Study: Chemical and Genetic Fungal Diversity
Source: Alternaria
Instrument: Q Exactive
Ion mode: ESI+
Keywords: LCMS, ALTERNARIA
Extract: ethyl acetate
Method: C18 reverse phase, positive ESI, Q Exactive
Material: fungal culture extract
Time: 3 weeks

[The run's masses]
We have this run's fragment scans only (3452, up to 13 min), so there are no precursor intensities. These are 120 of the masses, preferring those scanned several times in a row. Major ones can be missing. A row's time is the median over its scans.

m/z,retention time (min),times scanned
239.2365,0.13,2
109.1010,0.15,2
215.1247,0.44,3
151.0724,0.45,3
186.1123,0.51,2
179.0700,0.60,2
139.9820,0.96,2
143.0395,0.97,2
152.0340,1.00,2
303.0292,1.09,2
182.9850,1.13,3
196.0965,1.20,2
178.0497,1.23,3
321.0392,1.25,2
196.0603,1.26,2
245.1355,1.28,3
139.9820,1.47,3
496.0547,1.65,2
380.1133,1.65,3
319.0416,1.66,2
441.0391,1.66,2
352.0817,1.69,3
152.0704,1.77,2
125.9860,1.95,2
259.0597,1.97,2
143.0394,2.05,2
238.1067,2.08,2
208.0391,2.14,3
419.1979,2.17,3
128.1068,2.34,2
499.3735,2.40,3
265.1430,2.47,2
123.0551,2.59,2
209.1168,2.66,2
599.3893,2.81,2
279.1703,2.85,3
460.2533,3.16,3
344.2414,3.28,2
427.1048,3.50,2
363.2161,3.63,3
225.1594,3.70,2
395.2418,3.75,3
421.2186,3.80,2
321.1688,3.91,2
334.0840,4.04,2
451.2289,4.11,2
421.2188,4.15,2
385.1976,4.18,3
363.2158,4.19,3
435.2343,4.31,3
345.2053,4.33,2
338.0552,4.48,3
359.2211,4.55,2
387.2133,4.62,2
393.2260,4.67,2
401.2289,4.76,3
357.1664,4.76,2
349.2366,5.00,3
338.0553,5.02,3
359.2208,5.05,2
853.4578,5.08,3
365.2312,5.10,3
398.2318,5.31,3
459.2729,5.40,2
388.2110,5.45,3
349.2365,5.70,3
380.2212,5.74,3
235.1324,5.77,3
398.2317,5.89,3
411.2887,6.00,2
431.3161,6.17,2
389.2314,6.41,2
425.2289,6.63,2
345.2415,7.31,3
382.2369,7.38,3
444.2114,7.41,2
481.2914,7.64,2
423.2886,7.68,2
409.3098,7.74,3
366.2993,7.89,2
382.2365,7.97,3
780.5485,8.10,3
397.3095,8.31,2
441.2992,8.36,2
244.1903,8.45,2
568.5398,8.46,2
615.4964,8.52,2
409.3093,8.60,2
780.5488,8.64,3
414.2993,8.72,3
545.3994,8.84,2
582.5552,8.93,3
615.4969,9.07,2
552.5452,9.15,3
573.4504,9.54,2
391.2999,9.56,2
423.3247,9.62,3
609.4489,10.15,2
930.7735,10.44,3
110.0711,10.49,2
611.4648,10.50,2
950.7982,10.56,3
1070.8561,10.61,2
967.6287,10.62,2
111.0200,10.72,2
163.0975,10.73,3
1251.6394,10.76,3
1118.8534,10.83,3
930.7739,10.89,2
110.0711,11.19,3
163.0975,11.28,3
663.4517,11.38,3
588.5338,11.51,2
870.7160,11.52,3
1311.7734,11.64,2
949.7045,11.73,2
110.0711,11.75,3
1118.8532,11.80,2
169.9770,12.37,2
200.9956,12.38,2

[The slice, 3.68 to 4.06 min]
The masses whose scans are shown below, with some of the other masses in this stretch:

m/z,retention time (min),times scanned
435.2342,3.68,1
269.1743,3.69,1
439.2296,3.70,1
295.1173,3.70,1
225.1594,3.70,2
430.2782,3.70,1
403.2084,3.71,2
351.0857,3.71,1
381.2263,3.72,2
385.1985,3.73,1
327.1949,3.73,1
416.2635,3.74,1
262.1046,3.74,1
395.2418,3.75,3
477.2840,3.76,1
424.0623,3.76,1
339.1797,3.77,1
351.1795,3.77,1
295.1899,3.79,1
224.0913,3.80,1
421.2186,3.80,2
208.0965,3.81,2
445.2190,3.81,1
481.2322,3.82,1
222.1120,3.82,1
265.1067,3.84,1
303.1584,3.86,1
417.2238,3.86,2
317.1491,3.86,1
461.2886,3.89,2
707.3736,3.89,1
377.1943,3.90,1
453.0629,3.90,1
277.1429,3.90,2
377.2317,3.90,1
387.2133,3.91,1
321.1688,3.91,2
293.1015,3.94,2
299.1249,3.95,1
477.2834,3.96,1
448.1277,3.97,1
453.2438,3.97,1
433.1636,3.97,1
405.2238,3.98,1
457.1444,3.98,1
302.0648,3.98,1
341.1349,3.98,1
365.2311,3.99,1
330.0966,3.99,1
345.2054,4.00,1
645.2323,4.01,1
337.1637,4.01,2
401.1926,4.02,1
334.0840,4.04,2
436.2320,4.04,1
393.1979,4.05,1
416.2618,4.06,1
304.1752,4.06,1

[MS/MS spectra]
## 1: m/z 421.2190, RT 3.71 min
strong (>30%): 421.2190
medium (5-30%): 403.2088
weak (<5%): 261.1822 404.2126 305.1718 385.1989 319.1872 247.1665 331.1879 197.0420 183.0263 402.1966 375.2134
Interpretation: The ion is C21H34NaO7+. Estimated probability 0.99.
Peak formulas, by exact mass: 247.1665 = C14H24NaO2+; 261.1822 = C15H26NaO2+; 305.1718 = C16H26NaO4+; 319.1872 = C17H28NaO4+; 331.1879 = C18H28NaO4+; 403.2088 = C21H32NaO6+; 421.2190 = C21H34NaO7+ precursor

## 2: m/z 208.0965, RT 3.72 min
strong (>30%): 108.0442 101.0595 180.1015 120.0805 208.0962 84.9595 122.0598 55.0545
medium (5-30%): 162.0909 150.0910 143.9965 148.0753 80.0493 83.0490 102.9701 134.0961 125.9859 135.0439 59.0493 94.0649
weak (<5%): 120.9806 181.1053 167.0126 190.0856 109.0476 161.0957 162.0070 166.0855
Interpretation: The ion is C11H14NO3+. Estimated probability 0.99.
Peak formulas, by exact mass: 55.0545 = C4H7+; 59.0493 = C3H7O+; 80.0493 = C5H6N+; 83.0490 = C5H7O+; 94.0649 = C6H8N+; 101.0595 = C5H9O2+; 108.0442 = C6H6NO+; 120.0805 = C8H10N+; 122.0598 = C7H8NO+; 134.0961 = C9H12N+; 135.0439 = C8H7O2+; 148.0753 = C9H10NO+; 150.0910 = C9H12NO+; 162.0909 = C10H12NO+; 180.1015 = C10H14NO2+; 208.0962 = C11H14NO3+ precursor

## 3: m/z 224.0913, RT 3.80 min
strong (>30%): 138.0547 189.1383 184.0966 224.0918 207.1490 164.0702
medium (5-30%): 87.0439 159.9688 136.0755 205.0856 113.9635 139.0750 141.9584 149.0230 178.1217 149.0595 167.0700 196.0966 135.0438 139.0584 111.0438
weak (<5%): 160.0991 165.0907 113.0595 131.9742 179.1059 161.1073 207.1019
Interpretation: The ion is C11H14NO4+. Estimated probability 0.99.
Peak formulas, by exact mass: 87.0439 = C4H7O2+; 111.0438 = C6H7O2+; 113.0595 = C6H9O2+; 135.0438 = C8H7O2+; 136.0755 = C8H10NO+; 138.0547 = C7H8NO2+; 139.0750 = C8H11O2+; 149.0230 = C8H5O3+; 149.0595 = C9H9O2+; 164.0702 = C9H10NO2+; 165.0907 = C10H13O2+; 167.0700 = C9H11O3+; 196.0966 = C10H14NO3+; 224.0918 = C11H14NO4+ precursor

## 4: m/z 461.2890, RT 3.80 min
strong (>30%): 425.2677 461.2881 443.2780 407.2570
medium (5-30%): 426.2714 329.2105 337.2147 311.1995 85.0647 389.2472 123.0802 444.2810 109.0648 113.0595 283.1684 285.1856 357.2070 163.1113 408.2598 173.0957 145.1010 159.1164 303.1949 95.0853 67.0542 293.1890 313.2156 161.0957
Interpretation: The ion is C27H41O6+. Estimated probability 0.98. Likely class: Steroids and steroid derivatives.
Peak formulas, by exact mass: 67.0542 = C5H7+; 85.0647 = C5H9O+; 95.0853 = C7H11+; 109.0648 = C7H9O+; 113.0595 = C6H9O2+; 123.0802 = C8H11O+; 145.1010 = C11H13+; 159.1164 = C12H15+; 161.0957 = C11H13O+; 163.1113 = C11H15O+; 173.0957 = C12H13O+; 283.1684 = C19H23O2+; 303.1949 = C19H27O3+; 311.1995 = C21H27O2+; 313.2156 = C21H29O2+; 329.2105 = C21H29O3+; 389.2472 = C27H33O2+; 407.2570 = C27H35O3+; 425.2677 = C27H37O4+; 443.2780 = C27H39O5+; 461.2881 = C27H41O6+ precursor

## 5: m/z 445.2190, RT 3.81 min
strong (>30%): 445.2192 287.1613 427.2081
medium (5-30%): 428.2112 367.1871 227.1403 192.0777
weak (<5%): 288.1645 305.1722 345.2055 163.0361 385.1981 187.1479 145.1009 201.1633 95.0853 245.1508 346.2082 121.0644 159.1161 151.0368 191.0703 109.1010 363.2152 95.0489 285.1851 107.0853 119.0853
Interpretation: Best ion formula, uncertain: C23H34NaO7+. Estimated probability 0.82.
Peak formulas, by exact mass: 95.0853 = C7H11+; 145.1009 = C11H13+; 163.0361 = C7H8NaO3+; 187.1479 = C14H19+; 192.0777 = C11H12O3+•; 201.1633 = C15H21+; 227.1403 = C14H20NaO+; 287.1613 = C16H24NaO3+; 305.1722 = C16H26NaO4+; 345.2055 = C21H29O4+; 367.1871 = C21H28NaO4+; 385.1981 = C21H30NaO5+; 427.2081 = C23H32NaO6+; 445.2192 = C23H34NaO7+ precursor

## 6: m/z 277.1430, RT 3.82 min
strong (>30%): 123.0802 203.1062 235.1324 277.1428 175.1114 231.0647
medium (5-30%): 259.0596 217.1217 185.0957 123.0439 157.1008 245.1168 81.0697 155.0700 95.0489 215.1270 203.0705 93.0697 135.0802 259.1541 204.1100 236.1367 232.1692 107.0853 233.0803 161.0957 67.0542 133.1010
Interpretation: The ion is C16H21O4+. Estimated probability 0.99.
Peak formulas, by exact mass: 67.0542 = C5H7+; 81.0697 = C6H9+; 93.0697 = C7H9+; 95.0489 = C6H7O+; 107.0853 = C8H11+; 123.0439 = C7H7O2+; 123.0802 = C8H11O+; 133.1010 = C10H13+; 135.0802 = C9H11O+; 155.0700 = C8H11O3+; 157.1008 = C12H13+; 161.0957 = C11H13O+; 175.1114 = C12H15O+; 185.0957 = C13H13O+; 203.0705 = C12H11O3+; 203.1062 = C13H15O2+; 217.1217 = C14H17O2+; 233.0803 = C13H13O4+; 235.1324 = C14H19O3+; 245.1168 = C15H17O3+; 277.1428 = C16H21O4+ precursor

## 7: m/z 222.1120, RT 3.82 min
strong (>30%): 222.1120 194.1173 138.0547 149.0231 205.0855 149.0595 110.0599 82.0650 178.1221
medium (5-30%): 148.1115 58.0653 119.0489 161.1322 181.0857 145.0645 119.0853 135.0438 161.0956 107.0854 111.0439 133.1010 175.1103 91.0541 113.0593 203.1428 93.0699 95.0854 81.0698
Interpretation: The ion is C12H16NO3+. Estimated probability 1.00.
Peak formulas, by exact mass: 81.0698 = C6H9+; 91.0541 = C7H7+; 93.0699 = C7H9+; 95.0854 = C7H11+; 107.0854 = C8H11+; 111.0439 = C6H7O2+; 113.0593 = C6H9O2+; 119.0489 = C8H7O+; 119.0853 = C9H11+; 133.1010 = C10H13+; 135.0438 = C8H7O2+; 145.0645 = C10H9O+; 149.0231 = C8H5O3+; 149.0595 = C9H9O2+; 161.0956 = C11H13O+; 178.1221 = C11H16NO+; 181.0857 = C10H13O3+; 194.1173 = C11H16NO2+; 205.0855 = C12H13O3+; 222.1120 = C12H16NO3+ precursor

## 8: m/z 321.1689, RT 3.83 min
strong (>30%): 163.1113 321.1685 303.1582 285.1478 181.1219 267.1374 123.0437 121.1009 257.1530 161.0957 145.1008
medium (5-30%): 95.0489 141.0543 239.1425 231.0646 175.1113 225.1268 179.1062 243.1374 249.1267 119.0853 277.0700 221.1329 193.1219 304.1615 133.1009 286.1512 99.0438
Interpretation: The ion is C18H25O5+. Estimated probability 1.00.
Peak formulas, by exact mass: 95.0489 = C6H7O+; 99.0438 = C5H7O2+; 119.0853 = C9H11+; 123.0437 = C7H7O2+; 133.1009 = C10H13+; 141.0543 = C7H9O3+; 145.1008 = C11H13+; 161.0957 = C11H13O+; 163.1113 = C11H15O+; 175.1113 = C12H15O+; 179.1062 = C11H15O2+; 181.1219 = C11H17O2+; 193.1219 = C12H17O2+; 221.1329 = C17H17+; 225.1268 = C16H17O+; 239.1425 = C17H19O+; 243.1374 = C16H19O2+; 249.1267 = C18H17O+; 257.1530 = C17H21O2+; 267.1374 = C18H19O2+; 285.1478 = C18H21O3+; 303.1582 = C18H23O4+; 321.1685 = C18H25O5+ precursor

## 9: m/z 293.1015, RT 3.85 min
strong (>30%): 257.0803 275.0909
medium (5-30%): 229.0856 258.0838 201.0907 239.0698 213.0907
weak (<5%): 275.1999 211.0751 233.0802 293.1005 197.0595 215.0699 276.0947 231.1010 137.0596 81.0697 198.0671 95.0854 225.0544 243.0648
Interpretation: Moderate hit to Altenuene, COc1cc(O)c2c(c1)C1=CC(O)C(O)CC1(C)OC2=O; C15H16O6 as [M+H]+. The formula is firmer than the structure.
Peak formulas, by exact mass: 201.0907 = C13H13O2+; 211.0751 = C14H11O2+; 213.0907 = C14H13O2+; 229.0856 = C14H13O3+; 231.1010 = C14H15O3+; 239.0698 = C15H11O3+; 257.0803 = C15H13O4+; 275.0909 = C15H15O5+; 293.1005 = C15H17O6+ precursor

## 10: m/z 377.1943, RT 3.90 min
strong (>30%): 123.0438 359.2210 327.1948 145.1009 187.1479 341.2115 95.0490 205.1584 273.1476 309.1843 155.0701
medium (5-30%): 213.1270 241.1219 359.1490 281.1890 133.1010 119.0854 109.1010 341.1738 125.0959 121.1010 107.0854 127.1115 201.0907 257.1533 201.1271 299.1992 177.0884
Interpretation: Likely formula C21H28O6 ([M+H]+, ion C21H29O6+). Estimated probability 0.78.
Peak formulas, by exact mass: 95.0490 = C6H7O+; 107.0854 = C8H11+; 109.1010 = C8H13+; 119.0854 = C9H11+; 123.0438 = C7H7O2+; 125.0959 = C8H13O+; 127.1115 = C8H15O+; 133.1010 = C10H13+; 145.1009 = C11H13+; 155.0701 = C8H11O3+; 187.1479 = C14H19+; 201.0907 = C13H13O2+; 201.1271 = C14H17O+; 205.1584 = C14H21O+; 213.1270 = C15H17O+; 241.1219 = C16H17O2+; 257.1533 = C17H21O2+; 273.1476 = C17H21O3+; 281.1890 = C20H25O+; 299.1992 = C20H27O2+; 341.1738 = C21H25O4+

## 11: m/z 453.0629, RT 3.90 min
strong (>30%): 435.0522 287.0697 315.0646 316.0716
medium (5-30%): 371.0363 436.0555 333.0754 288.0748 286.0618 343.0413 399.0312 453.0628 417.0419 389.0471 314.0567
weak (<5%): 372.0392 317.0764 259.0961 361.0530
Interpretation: Likely formula C23H16O8S ([M+H]+, ion C23H17O8S+). Estimated probability 0.78.
Peak formulas, by exact mass: 286.0618 = C19H10O3+•; 287.0697 = C19H11O3+; 315.0646 = C20H11O4+; 316.0716 = C20H12O4+•; 333.0754 = C20H13O5+; 343.0413 = C21H11O3S+; 389.0471 = C22H13O5S+; 417.0419 = C23H13O6S+; 435.0522 = C23H15O7S+; 453.0628 = C23H17O8S+ precursor

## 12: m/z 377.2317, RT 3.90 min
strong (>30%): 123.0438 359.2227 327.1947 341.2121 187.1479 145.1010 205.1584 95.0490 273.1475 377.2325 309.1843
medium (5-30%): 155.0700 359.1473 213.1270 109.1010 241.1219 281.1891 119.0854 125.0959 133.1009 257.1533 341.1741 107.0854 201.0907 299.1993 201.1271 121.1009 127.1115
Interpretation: Likely formula C22H32O5 ([M+H]+, ion C22H33O5+). Estimated probability 0.75. Likely class: Prenol lipids.
Peak formulas, by exact mass: 95.0490 = C6H7O+; 107.0854 = C8H11+; 109.1010 = C8H13+; 119.0854 = C9H11+; 123.0438 = C7H7O2+; 125.0959 = C8H13O+; 127.1115 = C8H15O+; 133.1009 = C10H13+; 145.1010 = C11H13+; 155.0700 = C8H11O3+; 187.1479 = C14H19+; 201.0907 = C13H13O2+; 201.1271 = C14H17O+; 205.1584 = C14H21O+; 213.1270 = C15H17O+; 257.1533 = C17H21O2+; 273.1475 = C17H21O3+; 281.1891 = C20H25O+; 299.1993 = C20H27O2+; 309.1843 = C21H25O2+; 327.1947 = C21H27O3+; 377.2325 = C22H33O5+ precursor

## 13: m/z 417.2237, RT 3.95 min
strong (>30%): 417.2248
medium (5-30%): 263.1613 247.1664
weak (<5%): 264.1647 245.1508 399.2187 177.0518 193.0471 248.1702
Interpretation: Likely formula C22H34O6 ([M+Na]+, ion C22H34NaO6+). Estimated probability 0.98. Likely class: Prenol lipids.
Peak formulas, by exact mass: 177.0518 = C8H10NaO3+; 245.1508 = C14H22NaO2+; 247.1664 = C14H24NaO2+; 263.1613 = C14H24NaO3+; 417.2248 = C22H34NaO6+ precursor
Structure candidates for C22H34O6 [M+Na]+, most likely first: Guignardone W, COC1CC(O)C2=C(CC3C(C(C)=CCC(O)C(C)(C)O)CCC3(C)O2)C1=O 0.15; not listed 0.85

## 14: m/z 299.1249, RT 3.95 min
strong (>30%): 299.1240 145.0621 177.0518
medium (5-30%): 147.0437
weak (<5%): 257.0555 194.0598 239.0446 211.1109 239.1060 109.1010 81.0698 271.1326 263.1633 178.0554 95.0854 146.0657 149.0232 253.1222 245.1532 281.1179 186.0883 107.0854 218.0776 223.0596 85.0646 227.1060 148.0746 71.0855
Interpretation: Likely formula C16H20O4 ([M+Na]+, ion C16H20NaO4+). Estimated probability 0.80.
Peak formulas, by exact mass: 81.0698 = C6H9+; 95.0854 = C7H11+; 109.1010 = C8H13+; 145.0621 = C8H10NaO+; 147.0437 = C9H7O2+; 149.0232 = C8H5O3+; 177.0518 = C8H10NaO3+; 211.1109 = C15H15O+; 239.1060 = C16H15O2+; 299.1240 = C16H20NaO4+ precursor

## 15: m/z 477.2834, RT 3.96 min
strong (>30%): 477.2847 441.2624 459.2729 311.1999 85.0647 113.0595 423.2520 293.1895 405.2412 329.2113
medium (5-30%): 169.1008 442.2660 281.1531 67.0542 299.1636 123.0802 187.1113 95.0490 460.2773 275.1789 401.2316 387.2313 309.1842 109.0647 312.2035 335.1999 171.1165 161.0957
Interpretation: Likely formula C27H40O7 ([M+H]+, ion C27H41O7+). Estimated probability 0.79.
Peak formulas, by exact mass: 67.0542 = C5H7+; 85.0647 = C5H9O+; 95.0490 = C6H7O+; 109.0647 = C7H9O+; 113.0595 = C6H9O2+; 123.0802 = C8H11O+; 161.0957 = C11H13O+; 169.1008 = C13H13+; 171.1165 = C13H15+; 187.1113 = C13H15O+; 299.1636 = C19H23O3+; 311.1999 = C21H27O2+; 329.2113 = C21H29O3+; 387.2313 = C27H31O2+; 401.2316 = C24H33O5+; 405.2412 = C27H33O3+; 423.2520 = C27H35O4+; 441.2624 = C27H37O5+; 459.2729 = C27H39O6+; 477.2847 = C27H41O7+ precursor

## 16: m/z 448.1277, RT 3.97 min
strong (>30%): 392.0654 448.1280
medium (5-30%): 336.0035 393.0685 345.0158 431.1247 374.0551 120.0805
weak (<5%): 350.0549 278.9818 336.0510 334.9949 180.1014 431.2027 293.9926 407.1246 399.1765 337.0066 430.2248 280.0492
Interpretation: Reads as metal adduct ion. Estimated probability 0.50.

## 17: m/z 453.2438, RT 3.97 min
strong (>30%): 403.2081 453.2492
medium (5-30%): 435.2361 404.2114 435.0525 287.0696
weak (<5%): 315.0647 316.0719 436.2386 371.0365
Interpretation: Best ion formula, uncertain: C22H38NaO8+. Estimated probability 0.51.

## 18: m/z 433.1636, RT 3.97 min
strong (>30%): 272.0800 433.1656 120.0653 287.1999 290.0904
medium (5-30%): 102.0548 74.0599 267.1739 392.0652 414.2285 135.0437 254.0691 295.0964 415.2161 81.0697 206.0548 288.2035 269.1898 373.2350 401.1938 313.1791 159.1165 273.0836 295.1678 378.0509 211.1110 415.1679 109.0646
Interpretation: Low-mass fragments fit 159.1165 C12H15+, 120.0653 C4H10NO3+, 109.0646 C7H9O+, 102.0548 C4H8NO2+, 81.0697 C6H9+, 74.0599 C3H8NO+.

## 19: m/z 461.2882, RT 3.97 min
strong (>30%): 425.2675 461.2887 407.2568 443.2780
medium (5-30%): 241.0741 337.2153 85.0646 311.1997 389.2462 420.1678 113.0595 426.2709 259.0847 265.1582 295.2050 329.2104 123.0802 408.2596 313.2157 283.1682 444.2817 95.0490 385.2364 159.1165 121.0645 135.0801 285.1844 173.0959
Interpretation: Likely formula C27H40O6 ([M+H]+, ion C27H41O6+). Estimated probability 0.77. Likely class: Steroids and steroid derivatives.
Peak formulas, by exact mass: 85.0646 = C5H9O+; 95.0490 = C6H7O+; 113.0595 = C6H9O2+; 121.0645 = C8H9O+; 123.0802 = C8H11O+; 135.0801 = C9H11O+; 159.1165 = C12H15+; 173.0959 = C12H13O+; 283.1682 = C19H23O2+; 285.1844 = C19H25O2+; 295.2050 = C21H27O+; 311.1997 = C21H27O2+; 313.2157 = C21H29O2+; 329.2104 = C21H29O3+; 385.2364 = C24H33O4+; 389.2462 = C27H33O2+; 407.2568 = C27H35O3+; 425.2675 = C27H37O4+; 443.2780 = C27H39O5+; 461.2887 = C27H41O6+ precursor

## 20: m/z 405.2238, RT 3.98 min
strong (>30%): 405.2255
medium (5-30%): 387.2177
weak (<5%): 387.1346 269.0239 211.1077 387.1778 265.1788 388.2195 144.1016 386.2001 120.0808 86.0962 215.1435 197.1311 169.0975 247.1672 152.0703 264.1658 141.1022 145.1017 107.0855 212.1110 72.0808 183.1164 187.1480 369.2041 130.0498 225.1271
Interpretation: Low-mass fragments fit 169.0975 C8H13N2O2+, 152.0703 C8H10NO2+, 144.1016 C7H14NO2+, 141.1022 C7H13N2O+, 130.0498 C5H8NO3+, 120.0808 C8H10N+, 107.0855 C8H11+, 86.0962 C5H12N+, 72.0808 C4H10N+. Possible markers: 120.0808 (phenylalanine immonium).

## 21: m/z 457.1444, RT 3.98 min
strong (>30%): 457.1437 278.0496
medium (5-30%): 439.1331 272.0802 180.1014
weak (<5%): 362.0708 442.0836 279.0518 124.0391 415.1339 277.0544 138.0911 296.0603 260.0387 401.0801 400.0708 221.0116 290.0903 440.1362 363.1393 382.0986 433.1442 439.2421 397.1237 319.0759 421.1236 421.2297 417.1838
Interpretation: Mass differences fit H2O to 439.1331. Low-mass fragments fit 138.0911 C8H12NO+, 124.0391 C6H6NO2+.

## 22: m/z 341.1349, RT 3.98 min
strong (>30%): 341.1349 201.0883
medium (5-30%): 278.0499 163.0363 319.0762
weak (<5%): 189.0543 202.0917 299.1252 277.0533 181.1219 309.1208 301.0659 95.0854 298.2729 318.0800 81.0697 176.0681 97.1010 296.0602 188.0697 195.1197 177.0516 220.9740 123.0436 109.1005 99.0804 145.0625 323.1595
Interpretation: Likely formula C18H22O5 ([M+Na]+, ion C18H22NaO5+). Another ion of the same compound would help confirm this. Estimated probability 0.84.
Peak formulas, by exact mass: 163.0363 = C7H8NaO3+; 189.0543 = C11H9O3+; 201.0883 = C11H14NaO2+; 299.1252 = C16H20NaO4+; 341.1349 = C18H22NaO5+ precursor

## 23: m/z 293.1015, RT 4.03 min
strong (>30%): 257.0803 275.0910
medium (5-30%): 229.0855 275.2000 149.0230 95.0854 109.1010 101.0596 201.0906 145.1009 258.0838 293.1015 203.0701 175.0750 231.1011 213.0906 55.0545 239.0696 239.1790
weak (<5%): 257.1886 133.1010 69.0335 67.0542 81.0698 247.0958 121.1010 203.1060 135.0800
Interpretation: [M+H]+ of C15H16O6, probably Altenuene, COc1cc(O)c2c(c1)C1=CC(O)C(O)CC1(C)OC2=O. Estimated probability 0.86.
Peak formulas, by exact mass: 55.0545 = C4H7+; 67.0542 = C5H7+; 69.0335 = C4H5O+; 81.0698 = C6H9+; 95.0854 = C7H11+; 101.0596 = C5H9O2+; 109.1010 = C8H13+; 133.1010 = C10H13+; 135.0800 = C9H11O+; 145.1009 = C11H13+; 149.0230 = C8H5O3+; 175.0750 = C11H11O2+; 201.0906 = C13H13O2+; 203.0701 = C12H11O3+; 203.1060 = C13H15O2+; 213.0906 = C14H13O2+; 229.0855 = C14H13O3+; 231.1011 = C14H15O3+; 239.0696 = C15H11O3+; 247.0958 = C14H15O4+; 257.0803 = C15H13O4+; 275.0910 = C15H15O5+; 293.1015 = C15H17O6+ precursor
Structure candidates for C15H16O6 [M+H]+, most likely first: Altenuene, COc1cc(O)c2c(c1)C1=CC(O)C(O)CC1(C)OC2=O 0.86; not listed 0.14

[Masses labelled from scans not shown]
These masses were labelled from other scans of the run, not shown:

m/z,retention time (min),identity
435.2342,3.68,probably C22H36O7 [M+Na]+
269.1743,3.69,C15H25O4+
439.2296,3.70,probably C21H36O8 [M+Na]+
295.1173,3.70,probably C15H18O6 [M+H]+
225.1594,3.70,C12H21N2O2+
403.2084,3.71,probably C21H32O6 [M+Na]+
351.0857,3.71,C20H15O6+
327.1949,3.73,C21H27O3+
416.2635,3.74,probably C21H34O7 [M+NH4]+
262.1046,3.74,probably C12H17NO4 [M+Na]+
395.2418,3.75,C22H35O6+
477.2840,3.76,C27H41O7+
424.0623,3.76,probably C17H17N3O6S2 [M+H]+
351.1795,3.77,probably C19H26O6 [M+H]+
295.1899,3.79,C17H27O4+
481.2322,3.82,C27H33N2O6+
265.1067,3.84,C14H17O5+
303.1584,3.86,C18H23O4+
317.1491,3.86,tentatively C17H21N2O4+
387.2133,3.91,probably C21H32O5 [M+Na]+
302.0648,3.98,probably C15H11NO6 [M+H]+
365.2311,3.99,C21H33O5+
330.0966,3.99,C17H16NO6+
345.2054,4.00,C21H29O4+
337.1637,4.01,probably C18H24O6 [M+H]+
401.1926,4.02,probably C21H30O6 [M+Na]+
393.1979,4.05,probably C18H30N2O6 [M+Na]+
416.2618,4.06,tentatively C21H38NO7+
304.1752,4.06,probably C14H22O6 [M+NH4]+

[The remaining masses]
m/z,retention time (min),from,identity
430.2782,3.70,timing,probably [M+NH4]+ of the molecule that gives 435.2342 (C22H36O7)
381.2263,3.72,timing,probably [M+H]+ of the molecule that gives 403.2084 (C21H32O6)
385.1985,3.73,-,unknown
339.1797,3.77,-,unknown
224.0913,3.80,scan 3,C11H14NO4+
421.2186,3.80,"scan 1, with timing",probably [M+Na]+ of the molecule that gives 416.2635 (C21H34O7)
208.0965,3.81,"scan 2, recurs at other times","C11H14NO3+ (perhaps background, or a peak's tail)"
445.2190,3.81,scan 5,tentatively C23H34NaO7+
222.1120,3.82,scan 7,C12H16NO3+
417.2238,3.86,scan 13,probably C22H34O6 [M+Na]+
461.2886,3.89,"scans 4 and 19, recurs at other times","probably C27H40O6 [M+H]+ (perhaps background, or a peak's tail)"
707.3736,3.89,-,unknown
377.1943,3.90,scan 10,probably C21H28O6 [M+H]+
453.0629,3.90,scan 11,probably C23H16O8S [M+H]+
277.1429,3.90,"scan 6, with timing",probably [M+H]+ of the molecule that gives 299.1249 (C16H20O4)
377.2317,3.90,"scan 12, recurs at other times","probably C22H32O5 [M+H]+ (perhaps background, or a peak's tail)"
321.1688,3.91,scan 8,C18H25O5+
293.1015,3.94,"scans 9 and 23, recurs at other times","likely Altenuene, C15H16O6 [M+H]+ (perhaps background, or a peak's tail)"
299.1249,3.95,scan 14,probably C16H20O4 [M+Na]+
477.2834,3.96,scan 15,probably C27H40O7 [M+H]+
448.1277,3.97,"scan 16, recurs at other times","probably a metal adduct ion (perhaps background, or a peak's tail)"
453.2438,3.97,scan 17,tentatively C22H38NaO8+
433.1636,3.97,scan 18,unknown
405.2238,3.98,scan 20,unknown
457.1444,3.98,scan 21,unknown
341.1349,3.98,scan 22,probably C18H22O5 [M+Na]+
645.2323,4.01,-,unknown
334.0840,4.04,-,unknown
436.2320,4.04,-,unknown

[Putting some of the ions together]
- At 3.68 min, 2 masses probably come from one molecule, C22H36O7: 435.2342 [M+Na]+ and 430.2782 [M+NH4]+.
- At 3.71 min, 2 masses probably come from one molecule, C21H32O6: 403.2084 [M+Na]+ and 381.2263 [M+H]+.
- At 3.74 min, 2 masses probably come from one molecule, C21H34O7: 416.2635 [M+NH4]+ and 421.2186 [M+Na]+.
- At 3.95 min, 2 masses probably come from one molecule, C16H20O4: 299.1249 [M+Na]+ and 277.1429 [M+H]+.